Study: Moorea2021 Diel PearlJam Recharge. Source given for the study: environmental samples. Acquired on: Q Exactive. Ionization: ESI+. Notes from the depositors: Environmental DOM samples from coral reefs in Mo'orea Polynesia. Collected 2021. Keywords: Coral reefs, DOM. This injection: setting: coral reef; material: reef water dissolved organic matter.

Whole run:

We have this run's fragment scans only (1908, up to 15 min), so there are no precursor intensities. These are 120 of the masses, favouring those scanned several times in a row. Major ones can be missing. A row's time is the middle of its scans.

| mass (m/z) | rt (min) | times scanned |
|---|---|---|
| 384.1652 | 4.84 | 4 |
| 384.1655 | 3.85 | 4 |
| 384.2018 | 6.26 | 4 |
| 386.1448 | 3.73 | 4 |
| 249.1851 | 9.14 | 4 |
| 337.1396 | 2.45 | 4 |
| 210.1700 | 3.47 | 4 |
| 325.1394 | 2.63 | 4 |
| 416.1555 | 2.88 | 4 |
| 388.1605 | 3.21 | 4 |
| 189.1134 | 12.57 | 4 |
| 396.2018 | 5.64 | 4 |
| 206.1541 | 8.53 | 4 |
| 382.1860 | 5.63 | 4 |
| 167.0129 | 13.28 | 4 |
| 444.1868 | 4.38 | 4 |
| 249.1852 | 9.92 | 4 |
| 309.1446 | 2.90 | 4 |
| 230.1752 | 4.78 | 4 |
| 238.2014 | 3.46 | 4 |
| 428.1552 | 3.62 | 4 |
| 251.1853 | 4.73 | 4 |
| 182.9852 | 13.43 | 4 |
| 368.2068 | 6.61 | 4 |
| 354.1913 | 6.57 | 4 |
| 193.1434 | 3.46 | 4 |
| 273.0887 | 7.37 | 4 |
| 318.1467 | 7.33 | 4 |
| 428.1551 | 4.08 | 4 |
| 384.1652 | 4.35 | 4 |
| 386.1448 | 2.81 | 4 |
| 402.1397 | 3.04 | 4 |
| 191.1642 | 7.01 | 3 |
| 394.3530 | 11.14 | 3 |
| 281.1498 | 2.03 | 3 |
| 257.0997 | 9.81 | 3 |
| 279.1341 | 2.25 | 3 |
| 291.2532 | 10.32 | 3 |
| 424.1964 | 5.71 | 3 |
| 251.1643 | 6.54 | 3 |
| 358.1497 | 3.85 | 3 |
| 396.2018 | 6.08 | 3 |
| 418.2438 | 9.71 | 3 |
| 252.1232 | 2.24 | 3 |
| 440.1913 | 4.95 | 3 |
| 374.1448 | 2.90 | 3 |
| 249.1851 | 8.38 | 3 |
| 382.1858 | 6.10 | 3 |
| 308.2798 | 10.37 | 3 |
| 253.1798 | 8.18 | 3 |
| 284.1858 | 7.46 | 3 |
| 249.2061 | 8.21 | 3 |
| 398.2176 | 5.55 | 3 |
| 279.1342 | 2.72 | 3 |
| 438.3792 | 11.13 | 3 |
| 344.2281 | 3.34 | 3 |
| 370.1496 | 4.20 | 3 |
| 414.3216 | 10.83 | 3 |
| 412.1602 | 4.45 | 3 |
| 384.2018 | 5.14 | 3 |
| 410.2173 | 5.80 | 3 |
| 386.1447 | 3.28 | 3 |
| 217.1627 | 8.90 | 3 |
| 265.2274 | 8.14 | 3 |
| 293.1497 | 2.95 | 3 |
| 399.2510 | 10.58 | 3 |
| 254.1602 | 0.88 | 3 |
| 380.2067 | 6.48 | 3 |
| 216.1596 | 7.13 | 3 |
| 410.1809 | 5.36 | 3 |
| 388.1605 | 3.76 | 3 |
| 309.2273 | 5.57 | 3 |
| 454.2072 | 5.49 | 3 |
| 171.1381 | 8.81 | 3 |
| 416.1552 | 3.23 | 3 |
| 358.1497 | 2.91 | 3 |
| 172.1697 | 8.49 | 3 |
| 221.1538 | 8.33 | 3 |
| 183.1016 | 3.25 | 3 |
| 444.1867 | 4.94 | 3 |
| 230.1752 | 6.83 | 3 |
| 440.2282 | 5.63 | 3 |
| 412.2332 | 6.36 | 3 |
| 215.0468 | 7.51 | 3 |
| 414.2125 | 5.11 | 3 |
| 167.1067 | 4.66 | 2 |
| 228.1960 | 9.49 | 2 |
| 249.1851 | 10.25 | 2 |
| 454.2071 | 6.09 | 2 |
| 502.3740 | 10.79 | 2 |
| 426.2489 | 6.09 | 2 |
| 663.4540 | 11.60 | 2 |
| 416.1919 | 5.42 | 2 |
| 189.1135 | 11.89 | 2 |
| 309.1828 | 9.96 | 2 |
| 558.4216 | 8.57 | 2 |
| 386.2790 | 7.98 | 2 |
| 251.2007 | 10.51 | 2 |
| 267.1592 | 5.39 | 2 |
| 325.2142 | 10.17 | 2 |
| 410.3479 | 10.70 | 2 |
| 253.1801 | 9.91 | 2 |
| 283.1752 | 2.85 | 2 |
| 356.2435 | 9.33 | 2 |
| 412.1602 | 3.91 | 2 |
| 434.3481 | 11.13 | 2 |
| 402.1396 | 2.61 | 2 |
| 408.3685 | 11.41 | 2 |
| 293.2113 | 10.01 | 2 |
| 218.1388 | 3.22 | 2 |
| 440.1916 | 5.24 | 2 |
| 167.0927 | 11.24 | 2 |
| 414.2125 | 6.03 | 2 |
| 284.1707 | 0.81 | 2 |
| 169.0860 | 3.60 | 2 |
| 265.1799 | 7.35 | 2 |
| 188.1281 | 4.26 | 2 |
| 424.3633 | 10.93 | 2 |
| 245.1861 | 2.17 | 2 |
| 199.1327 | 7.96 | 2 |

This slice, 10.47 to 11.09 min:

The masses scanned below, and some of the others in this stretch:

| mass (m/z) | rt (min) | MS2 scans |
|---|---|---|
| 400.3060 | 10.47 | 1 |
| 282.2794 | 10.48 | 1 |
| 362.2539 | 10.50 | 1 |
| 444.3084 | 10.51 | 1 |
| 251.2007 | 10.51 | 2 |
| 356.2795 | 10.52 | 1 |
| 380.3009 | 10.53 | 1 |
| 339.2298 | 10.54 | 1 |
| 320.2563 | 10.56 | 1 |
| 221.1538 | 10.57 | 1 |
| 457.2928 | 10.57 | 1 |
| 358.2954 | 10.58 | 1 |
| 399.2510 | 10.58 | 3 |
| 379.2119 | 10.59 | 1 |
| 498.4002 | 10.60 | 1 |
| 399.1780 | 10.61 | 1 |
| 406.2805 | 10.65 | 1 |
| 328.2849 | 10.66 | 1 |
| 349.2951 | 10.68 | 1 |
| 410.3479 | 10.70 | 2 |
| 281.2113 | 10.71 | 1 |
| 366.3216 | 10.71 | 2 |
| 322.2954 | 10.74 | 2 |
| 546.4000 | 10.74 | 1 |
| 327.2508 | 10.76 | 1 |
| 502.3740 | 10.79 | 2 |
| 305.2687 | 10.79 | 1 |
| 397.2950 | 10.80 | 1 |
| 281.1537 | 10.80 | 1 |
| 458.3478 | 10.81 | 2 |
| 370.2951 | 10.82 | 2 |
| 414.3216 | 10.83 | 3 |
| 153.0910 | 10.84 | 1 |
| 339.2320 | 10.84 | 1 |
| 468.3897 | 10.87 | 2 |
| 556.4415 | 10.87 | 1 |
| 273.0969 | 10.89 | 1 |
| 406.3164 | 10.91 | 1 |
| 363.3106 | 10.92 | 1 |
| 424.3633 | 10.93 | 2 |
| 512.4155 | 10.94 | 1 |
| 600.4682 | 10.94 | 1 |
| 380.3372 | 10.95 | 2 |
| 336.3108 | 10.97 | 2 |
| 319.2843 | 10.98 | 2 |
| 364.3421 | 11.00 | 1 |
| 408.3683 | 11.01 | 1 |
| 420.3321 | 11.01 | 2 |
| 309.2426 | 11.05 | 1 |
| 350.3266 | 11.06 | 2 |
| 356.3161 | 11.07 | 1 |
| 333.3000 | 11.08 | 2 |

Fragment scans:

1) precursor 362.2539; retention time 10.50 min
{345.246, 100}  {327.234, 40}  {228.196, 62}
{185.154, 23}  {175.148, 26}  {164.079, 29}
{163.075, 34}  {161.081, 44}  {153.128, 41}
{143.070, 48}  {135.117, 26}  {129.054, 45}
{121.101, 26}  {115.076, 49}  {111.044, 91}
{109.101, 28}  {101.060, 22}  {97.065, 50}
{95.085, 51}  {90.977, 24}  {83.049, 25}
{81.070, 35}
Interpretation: Ion formula C18H36NO6+; adduct and structure open. Confidence 0.98. Likely class: Fatty Acyls. A better scan would help confirm this.

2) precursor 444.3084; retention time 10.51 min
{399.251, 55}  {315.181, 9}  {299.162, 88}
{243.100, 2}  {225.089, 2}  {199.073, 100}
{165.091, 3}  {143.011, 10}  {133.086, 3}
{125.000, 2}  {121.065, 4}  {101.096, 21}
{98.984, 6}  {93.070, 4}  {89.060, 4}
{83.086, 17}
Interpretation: Mass differences fit C2H7N to 399.251. Peaks explained: 399.251 C18H40O7P+, 299.162 C12H28O6P+, 199.073 C6H16O5P+. Ion C20H47NO7P+, likely [M+NH4]+ of C20H43O7P; structure open. Confidence 0.84.
Candidates for C20H43O7P [M+NH4]+, with the chance of each:
- CCCCCCOCCOP(=O)(OCCOCCCC)OCCOCCCC (in silico), p=0.10
- not listed, p=0.90

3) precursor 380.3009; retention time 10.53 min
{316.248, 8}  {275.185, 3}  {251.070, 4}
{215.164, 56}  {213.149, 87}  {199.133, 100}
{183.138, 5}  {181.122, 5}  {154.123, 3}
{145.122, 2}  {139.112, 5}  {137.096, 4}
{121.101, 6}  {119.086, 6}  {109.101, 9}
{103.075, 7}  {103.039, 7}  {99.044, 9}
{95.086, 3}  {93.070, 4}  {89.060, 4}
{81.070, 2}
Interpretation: Assigned product ions: 199.133 C11H19O3+, 109.101 C8H13+. Ion C19H42NO6+, likely [M+NH4]+ of C19H38O6; structure open. Some main peaks are unassigned, so the spectrum may be mixed.

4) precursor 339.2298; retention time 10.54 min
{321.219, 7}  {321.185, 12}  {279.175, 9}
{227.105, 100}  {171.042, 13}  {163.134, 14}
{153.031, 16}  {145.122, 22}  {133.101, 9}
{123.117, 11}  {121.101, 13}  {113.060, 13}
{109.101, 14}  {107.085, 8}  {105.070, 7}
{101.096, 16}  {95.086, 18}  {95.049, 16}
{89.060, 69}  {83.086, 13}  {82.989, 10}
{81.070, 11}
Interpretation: Tentative composition C16H36O5P+. Confidence 0.88. Likely class: Organooxygen compounds.

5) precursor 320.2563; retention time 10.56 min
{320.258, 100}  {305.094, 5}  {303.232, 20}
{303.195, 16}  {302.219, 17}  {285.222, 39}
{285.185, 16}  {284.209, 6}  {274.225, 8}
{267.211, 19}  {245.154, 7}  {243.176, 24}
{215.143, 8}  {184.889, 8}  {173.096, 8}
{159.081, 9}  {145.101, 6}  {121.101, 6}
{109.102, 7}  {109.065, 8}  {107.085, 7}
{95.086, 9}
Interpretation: Ion formula C18H35NNaO2+; adduct and structure open. Another ion of the same compound would help confirm this.

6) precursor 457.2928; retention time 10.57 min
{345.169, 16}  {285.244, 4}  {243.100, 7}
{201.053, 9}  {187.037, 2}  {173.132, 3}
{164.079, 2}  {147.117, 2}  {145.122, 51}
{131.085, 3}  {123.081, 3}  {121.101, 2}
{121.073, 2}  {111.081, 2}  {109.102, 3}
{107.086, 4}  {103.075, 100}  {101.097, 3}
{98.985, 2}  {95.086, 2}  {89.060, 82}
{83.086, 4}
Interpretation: Small ions: 145.122 C8H17O2+, 103.075 C5H11O2+, 89.060 C4H9O2+. Often a marker: 89.060 (polyethylene glycol unit); isomers are possible. Candidate ion formulas, none certain: C26H42NaO5+ 0.08. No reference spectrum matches.

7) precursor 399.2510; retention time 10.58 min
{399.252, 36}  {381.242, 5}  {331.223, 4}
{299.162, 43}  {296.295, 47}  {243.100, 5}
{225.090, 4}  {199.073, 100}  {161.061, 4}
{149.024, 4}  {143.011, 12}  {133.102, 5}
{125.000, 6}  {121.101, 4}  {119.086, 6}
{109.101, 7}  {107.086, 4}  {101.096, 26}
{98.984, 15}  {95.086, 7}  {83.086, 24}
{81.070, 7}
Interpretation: Fragment formulas: 299.162 C12H28O6P+, 199.073 C6H16O5P+, 143.011 C2H8O5P+, 101.096 C6H13O+, 98.984 H4O4P+, 83.086 C6H11+. [M+H]+ of C18H39O7P, probably Tri(butoxyethyl)phosphate, CCCCOCCOP(=O)(OCCOCCCC)OCCOCCCC. Confidence 0.90.
Candidates for C18H39O7P [M+H]+, with the chance of each:
- Tri(butoxyethyl)phosphate, CCCCOCCOP(=O)(OCCOCCCC)OCCOCCCC, p=0.90
- not listed, p=0.10

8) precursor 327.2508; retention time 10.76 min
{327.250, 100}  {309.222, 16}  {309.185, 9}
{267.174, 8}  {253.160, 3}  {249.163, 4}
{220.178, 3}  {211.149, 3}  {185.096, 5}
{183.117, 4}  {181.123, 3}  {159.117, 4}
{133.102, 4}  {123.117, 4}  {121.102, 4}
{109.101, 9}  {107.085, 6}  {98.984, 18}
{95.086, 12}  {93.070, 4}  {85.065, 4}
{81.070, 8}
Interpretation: Ion formula C17H36NaO4+; adduct and structure open. Another ion of the same compound would help confirm this.

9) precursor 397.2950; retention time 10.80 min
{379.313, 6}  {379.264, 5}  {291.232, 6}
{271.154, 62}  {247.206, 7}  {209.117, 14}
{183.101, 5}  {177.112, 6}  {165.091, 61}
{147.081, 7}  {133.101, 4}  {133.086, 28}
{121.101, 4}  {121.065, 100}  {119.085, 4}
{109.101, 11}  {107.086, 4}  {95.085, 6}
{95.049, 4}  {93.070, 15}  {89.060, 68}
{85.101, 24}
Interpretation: Ion C23H41O5+, likely [M+H]+ of C23H40O5; structure open. Confidence 0.99.
Candidates for C23H40O5 [M+H]+, with the chance of each:
- CCCCCCC(C)(C)c1ccc(OCCOCCOCCOCCO)cc1, p=0.25
- nonoxynol 4, CCCCCCCCCc1ccc(OCCOCCOCCOCCO)cc1, p=0.19
- not listed, p=0.56

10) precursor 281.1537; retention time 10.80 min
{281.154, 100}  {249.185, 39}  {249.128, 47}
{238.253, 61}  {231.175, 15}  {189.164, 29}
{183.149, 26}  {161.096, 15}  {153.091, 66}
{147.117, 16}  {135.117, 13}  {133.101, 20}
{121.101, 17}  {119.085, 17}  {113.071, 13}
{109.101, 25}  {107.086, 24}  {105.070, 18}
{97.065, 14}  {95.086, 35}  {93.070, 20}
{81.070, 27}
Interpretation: Mass differences fit CH4O to 249.128. Small ions: 133.101 C10H13+, 109.101 C8H13+, 107.086 C8H11+, 95.086 C7H11+, 81.070 C6H9+. Formula: undetermined. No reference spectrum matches.

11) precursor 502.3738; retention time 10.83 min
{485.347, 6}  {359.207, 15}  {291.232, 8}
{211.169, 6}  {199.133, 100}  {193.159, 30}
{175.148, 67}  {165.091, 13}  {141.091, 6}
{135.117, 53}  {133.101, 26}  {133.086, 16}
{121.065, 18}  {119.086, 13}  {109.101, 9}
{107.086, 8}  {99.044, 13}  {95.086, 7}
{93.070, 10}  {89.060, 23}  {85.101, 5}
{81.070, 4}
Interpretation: Tentative composition C27H52NO7+. Confidence 0.75.

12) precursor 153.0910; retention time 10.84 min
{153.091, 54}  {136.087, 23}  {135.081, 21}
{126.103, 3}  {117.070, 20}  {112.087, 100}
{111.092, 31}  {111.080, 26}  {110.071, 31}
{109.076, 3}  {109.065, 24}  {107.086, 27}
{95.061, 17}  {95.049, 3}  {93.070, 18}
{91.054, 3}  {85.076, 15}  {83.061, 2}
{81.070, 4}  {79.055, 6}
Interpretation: Mass differences fit H2O to 135.081, 2 H2O to 117.070, C2H2O to 111.080, CH2O2 to 107.086. Tentative composition C9H13O2+.

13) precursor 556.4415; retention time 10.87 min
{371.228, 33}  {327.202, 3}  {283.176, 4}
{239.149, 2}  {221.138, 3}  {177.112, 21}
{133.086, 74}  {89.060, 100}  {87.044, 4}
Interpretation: Fragments: 371.228 C16H35O9+, 133.086 C6H13O3+, 89.060 C4H9O2+. [M+NH4]+ of C28H58O9; probably Octaethylene glycol monododecyl ether, CCCCCCCCCCCCOCCOCCOCCOCCOCCOCCOCCOCCO or a near isomer. Confidence 0.75. Likely class: Organooxygen compounds.

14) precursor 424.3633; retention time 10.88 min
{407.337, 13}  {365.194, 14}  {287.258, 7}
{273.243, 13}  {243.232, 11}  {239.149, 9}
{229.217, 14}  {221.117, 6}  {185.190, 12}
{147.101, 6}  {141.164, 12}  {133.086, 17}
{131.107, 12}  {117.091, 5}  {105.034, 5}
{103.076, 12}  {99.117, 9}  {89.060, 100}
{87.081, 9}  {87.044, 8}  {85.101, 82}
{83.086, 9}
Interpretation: Mass differences fit NH3 to 407.337. Fragment formulas: 229.217 C14H29O2+, 85.101 C6H13+. [M+NH4]+ of C22H46O6; a weak lead is Laureth-5, CCCCCCCCCCCCOCCOCCOCCOCCOCCO or something close to it. Confidence 0.70. Likely class: Organooxygen compounds.

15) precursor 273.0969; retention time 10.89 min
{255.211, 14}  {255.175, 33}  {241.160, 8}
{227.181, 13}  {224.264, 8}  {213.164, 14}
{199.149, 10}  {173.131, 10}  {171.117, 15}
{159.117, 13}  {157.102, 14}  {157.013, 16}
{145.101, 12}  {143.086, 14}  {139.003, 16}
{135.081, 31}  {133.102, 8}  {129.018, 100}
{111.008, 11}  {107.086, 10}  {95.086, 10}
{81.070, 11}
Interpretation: Tentative composition C12H17O7+. Confidence 0.75.

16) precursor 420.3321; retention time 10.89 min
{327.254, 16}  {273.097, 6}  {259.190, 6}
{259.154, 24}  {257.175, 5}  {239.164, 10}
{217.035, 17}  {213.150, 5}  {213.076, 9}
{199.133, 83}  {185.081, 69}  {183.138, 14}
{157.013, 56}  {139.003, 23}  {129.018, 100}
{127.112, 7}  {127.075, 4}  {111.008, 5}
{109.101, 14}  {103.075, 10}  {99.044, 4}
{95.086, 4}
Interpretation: Fragments: 327.254 C19H35O4+, 199.133 C11H19O3+, 185.081 C9H13O4+, 129.018 C5H5O4+. Tentative composition C22H46NO6+. Confidence 0.66.

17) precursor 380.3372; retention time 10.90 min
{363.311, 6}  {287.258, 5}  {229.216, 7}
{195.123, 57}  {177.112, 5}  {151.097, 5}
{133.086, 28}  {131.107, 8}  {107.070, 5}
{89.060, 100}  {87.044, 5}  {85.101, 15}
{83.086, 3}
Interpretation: [M+NH4]+ of C20H42O5; a weak lead is 3,6,9,12-Tetraoxatetracosan-1-ol, CCCCCCCCCCCCOCCOCCOCCOCCO or something close to it. Confidence 0.67.

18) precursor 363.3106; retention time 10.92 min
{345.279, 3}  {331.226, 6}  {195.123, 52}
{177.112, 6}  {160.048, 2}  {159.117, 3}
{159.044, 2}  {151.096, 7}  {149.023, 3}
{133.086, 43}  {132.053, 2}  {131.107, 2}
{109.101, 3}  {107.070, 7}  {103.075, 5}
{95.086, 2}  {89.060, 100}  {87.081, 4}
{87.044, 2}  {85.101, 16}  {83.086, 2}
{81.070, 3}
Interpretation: Comes out with scan 17, and together they fit one molecule, C20H42O5, as [M+NH4]+ there and [M+H]+ here. Fragments: 195.123 C8H19O5+, 85.101 C6H13+. [M+H]+ of C20H42O5; a weak lead is 3,6,9,12-Tetraoxatetracosan-1-ol, CCCCCCCCCCCCOCCOCCOCCOCCO or something close to it. Confidence 0.57. Likely class: Organooxygen compounds.
Candidates for C20H42O5 [M+H]+, with the chance of each:
- 3,6,9,12-Tetraoxatetracosan-1-ol, CCCCCCCCCCCCOCCOCCOCCOCCO, p=0.30
- 2-[2-[2-[2-(3-methylundecoxy)ethoxy]ethoxy]ethoxy]ethanol, CCCCCCCCC(C)CCOCCOCCOCCOCCO, p=0.03
- not listed, p=0.67

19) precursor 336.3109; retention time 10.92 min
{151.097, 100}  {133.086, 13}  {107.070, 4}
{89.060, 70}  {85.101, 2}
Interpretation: Assigned ions: 151.097 C6H15O4+, 107.070 C4H11O3+. [M+NH4]+ of C18H38O4; probably Triethylene Glycol Monododecyl Ether, CCCCCCCCCCCCOCCOCCOCCO or a near isomer. Confidence 0.72. Likely class: Organooxygen compounds.

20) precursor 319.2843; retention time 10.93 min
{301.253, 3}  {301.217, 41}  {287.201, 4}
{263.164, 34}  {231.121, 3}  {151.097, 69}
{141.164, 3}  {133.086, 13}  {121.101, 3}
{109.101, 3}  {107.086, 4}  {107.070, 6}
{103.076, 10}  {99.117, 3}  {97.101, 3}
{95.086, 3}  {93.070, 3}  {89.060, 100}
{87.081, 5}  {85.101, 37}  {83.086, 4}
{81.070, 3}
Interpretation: Appears at about the same time as scan 19, and together they fit one molecule, C18H38O4, as [M+NH4]+ there and [M+H]+ here. [M+H]+ of C18H38O4; probably Triethylene Glycol Monododecyl Ether, CCCCCCCCCCCCOCCOCCOCCO or a near isomer. Confidence 0.76. Likely class: Organooxygen compounds.

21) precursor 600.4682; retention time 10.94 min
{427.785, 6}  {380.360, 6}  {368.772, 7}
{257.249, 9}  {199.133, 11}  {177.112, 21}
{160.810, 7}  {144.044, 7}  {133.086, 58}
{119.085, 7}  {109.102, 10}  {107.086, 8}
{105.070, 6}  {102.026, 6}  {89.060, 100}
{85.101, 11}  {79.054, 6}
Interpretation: [M+NH4]+ of C30H62O10; probably Polidocanol, CCCCCCCCCCCCOCCOCCOCCOCCOCCOCCOCCOCCOCCO or a near isomer. Confidence 0.88.
Candidates for C30H62O10 [M+NH4]+, with the chance of each:
- Polidocanol, CCCCCCCCCCCCOCCOCCOCCOCCOCCOCCOCCOCCOCCO, p=0.26
- not listed, p=0.74

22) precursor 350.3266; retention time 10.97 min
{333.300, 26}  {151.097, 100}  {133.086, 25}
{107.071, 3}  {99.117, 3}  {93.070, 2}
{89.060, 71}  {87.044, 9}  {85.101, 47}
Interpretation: Mass differences fit NH3 to 333.300. Fragment formulas: 333.300 C19H41O4+, 151.097 C6H15O4+, 85.101 C6H13+. [M+NH4]+ of C19H40O4; a weak lead is 2-[2-(2-tridecoxyethoxy)ethoxy]ethanol, CCCCCCCCCCCCCOCCOCCOCCO or something close to it. Confidence 0.57. Likely class: Organooxygen compounds.

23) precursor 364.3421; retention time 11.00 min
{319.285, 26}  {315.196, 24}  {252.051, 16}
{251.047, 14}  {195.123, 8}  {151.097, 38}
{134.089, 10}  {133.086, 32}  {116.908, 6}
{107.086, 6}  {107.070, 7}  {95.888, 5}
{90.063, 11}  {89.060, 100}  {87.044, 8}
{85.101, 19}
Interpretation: Mass differences fit C2H7N to 319.285. [M+NH4]+ of C20H42O4; a weak lead is 2-[2-(2-tetradecoxyethoxy)ethoxy]ethanol, CCCCCCCCCCCCCCOCCOCCOCCO or something close to it. Confidence 0.51. Likely class: Organooxygen compounds.

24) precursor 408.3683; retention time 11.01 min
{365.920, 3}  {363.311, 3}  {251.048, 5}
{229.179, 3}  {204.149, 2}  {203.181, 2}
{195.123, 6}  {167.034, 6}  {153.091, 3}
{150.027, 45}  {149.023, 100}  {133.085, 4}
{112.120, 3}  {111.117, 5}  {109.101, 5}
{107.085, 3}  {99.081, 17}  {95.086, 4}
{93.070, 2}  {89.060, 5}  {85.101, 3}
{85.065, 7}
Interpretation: Tentative composition C22H50NO5+. A better scan would help confirm this.

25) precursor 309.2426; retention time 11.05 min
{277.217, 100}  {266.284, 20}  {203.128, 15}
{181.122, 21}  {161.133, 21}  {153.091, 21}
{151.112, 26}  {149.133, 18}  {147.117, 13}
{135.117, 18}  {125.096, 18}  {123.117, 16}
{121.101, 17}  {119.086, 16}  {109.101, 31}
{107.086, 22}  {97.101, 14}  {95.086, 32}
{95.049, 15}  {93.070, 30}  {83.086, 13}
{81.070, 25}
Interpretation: Mass differences fit CH4O to 277.217. Probably FA 18:3;O methyl ester, C19H32O3, as [M+H]+. Confidence 0.72.

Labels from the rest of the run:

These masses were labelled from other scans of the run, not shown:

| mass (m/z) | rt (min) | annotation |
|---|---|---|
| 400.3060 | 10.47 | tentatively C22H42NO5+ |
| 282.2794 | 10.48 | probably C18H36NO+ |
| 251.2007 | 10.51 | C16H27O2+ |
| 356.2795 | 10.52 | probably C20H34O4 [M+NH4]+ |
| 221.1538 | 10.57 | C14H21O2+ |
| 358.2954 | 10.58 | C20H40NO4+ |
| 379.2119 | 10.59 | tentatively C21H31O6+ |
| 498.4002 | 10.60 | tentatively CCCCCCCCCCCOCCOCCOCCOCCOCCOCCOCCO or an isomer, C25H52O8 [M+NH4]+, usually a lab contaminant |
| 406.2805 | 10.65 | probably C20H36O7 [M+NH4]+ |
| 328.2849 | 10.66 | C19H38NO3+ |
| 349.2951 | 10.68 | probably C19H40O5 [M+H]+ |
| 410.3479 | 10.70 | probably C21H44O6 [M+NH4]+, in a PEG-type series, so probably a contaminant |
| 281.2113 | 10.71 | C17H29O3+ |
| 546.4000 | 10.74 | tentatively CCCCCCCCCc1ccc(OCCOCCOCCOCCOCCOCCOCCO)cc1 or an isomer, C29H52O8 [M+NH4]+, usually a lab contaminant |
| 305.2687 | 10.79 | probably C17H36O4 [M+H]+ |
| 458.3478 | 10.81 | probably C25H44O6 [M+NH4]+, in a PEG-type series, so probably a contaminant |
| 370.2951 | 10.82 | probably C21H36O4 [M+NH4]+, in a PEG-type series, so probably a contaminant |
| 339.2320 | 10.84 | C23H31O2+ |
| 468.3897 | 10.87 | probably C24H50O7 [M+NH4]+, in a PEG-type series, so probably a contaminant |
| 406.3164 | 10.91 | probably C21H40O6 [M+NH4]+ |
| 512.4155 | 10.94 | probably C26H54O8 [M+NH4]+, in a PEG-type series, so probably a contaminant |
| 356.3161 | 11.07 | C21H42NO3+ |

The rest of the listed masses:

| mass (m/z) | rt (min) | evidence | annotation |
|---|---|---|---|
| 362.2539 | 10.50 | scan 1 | probably C18H36NO6+ |
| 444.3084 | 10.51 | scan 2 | probably C20H43O7P [M+NH4]+ |
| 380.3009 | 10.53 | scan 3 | probably C19H38O6 [M+NH4]+ (the spectrum may be mixed) |
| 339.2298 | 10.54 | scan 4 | tentatively C16H36O5P+ |
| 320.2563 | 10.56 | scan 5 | probably C18H35NNaO2+ |
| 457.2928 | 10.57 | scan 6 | no label |
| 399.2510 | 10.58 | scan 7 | likely Tri(butoxyethyl)phosphate, C18H39O7P [M+H]+, usually a lab contaminant |
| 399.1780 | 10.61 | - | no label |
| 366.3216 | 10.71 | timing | probably [M+NH4]+ of the molecule that gives 349.2951 (C19H40O5) |
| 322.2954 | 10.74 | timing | probably [M+NH4]+ of the molecule that gives 305.2687 (C17H36O4) |
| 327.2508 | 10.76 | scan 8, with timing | probably [M+Na]+ of the molecule that gives 305.2687 (C17H36O4) |
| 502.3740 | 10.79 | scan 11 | tentatively C27H52NO7+, in a PEG-type series, so probably a contaminant |
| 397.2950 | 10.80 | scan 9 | probably C23H40O5 [M+H]+ |
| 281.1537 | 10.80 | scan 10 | no label |
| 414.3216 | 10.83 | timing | probably [M+NH4]+ of the molecule that gives 397.2950 (C23H40O5) |
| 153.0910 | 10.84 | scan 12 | tentatively C9H13O2+ |
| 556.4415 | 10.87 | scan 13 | likely Octaethylene glycol monododecyl ether or an isomer, C28H58O9 [M+NH4]+, usually a lab contaminant |
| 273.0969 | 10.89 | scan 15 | tentatively C12H17O7+ |
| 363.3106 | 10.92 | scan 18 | tentatively 3,6,9,12-Tetraoxatetracosan-1-ol or an isomer, C20H42O5 [M+H]+, usually a lab contaminant |
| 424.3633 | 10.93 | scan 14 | tentatively Laureth-5 or an isomer, C22H46O6 [M+NH4]+, usually a lab contaminant |
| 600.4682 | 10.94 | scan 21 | likely Polidocanol or an isomer, C30H62O10 [M+NH4]+, usually a lab contaminant |
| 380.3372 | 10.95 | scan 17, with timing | probably [M+NH4]+ of the molecule that gives 363.3106 (tentatively 3,6,9,12-Tetraoxatetracosan-1-ol or an isomer), usually a lab contaminant |
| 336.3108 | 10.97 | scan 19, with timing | probably [M+NH4]+ of the molecule that gives 319.2843 (likely Triethylene Glycol Monododecyl Ether or an isomer), usually a lab contaminant |
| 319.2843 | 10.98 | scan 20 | likely Triethylene Glycol Monododecyl Ether or an isomer, C18H38O4 [M+H]+, usually a lab contaminant |
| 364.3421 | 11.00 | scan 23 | tentatively 2-[2-(2-tetradecoxyethoxy)ethoxy]ethanol or an isomer, C20H42O4 [M+NH4]+, usually a lab contaminant |
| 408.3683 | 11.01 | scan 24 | tentatively C22H50NO5+, in a PEG-type series, so probably a contaminant |
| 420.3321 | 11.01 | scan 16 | tentatively C22H46NO6+ |
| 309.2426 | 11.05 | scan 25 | likely FA 18:3;O methyl ester, C19H32O3 [M+H]+ |
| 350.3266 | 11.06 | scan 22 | tentatively 2-[2-(2-tridecoxyethoxy)ethoxy]ethanol or an isomer, C19H40O4 [M+NH4]+, usually a lab contaminant |
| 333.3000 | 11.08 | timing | probably [M+H]+ of the molecule that gives 350.3266 (tentatively 2-[2-(2-tridecoxyethoxy)ethoxy]ethanol or an isomer), usually a lab contaminant |

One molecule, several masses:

- At 10.68 min, 2 masses probably come from one molecule, C19H40O5: 349.2951 [M+H]+ and 366.3216 [M+NH4]+.
- At 10.79 min, 3 masses probably come from one molecule, C17H36O4: 305.2687 [M+H]+, 327.2508 [M+Na]+ and 322.2954 [M+NH4]+.
- At 10.80 min, 2 masses probably come from one molecule, C23H40O5: 397.2950 [M+H]+ and 414.3216 [M+NH4]+.
- At 10.92 min, 2 masses probably come from one molecule, tentatively 3,6,9,12-Tetraoxatetracosan-1-ol or an isomer (C20H42O5), usually a lab contaminant: 363.3106 [M+H]+ and 380.3372 [M+NH4]+.
- At 10.98 min, 2 masses probably come from one molecule, likely Triethylene Glycol Monododecyl Ether or an isomer (C18H38O4), usually a lab contaminant: 319.2843 [M+H]+ and 336.3108 [M+NH4]+.
- At 11.06 min, 2 masses probably come from one molecule, tentatively 2-[2-(2-tridecoxyethoxy)ethoxy]ethanol or an isomer (C19H40O4), usually a lab contaminant: 350.3266 [M+NH4]+ and 333.3000 [M+H]+.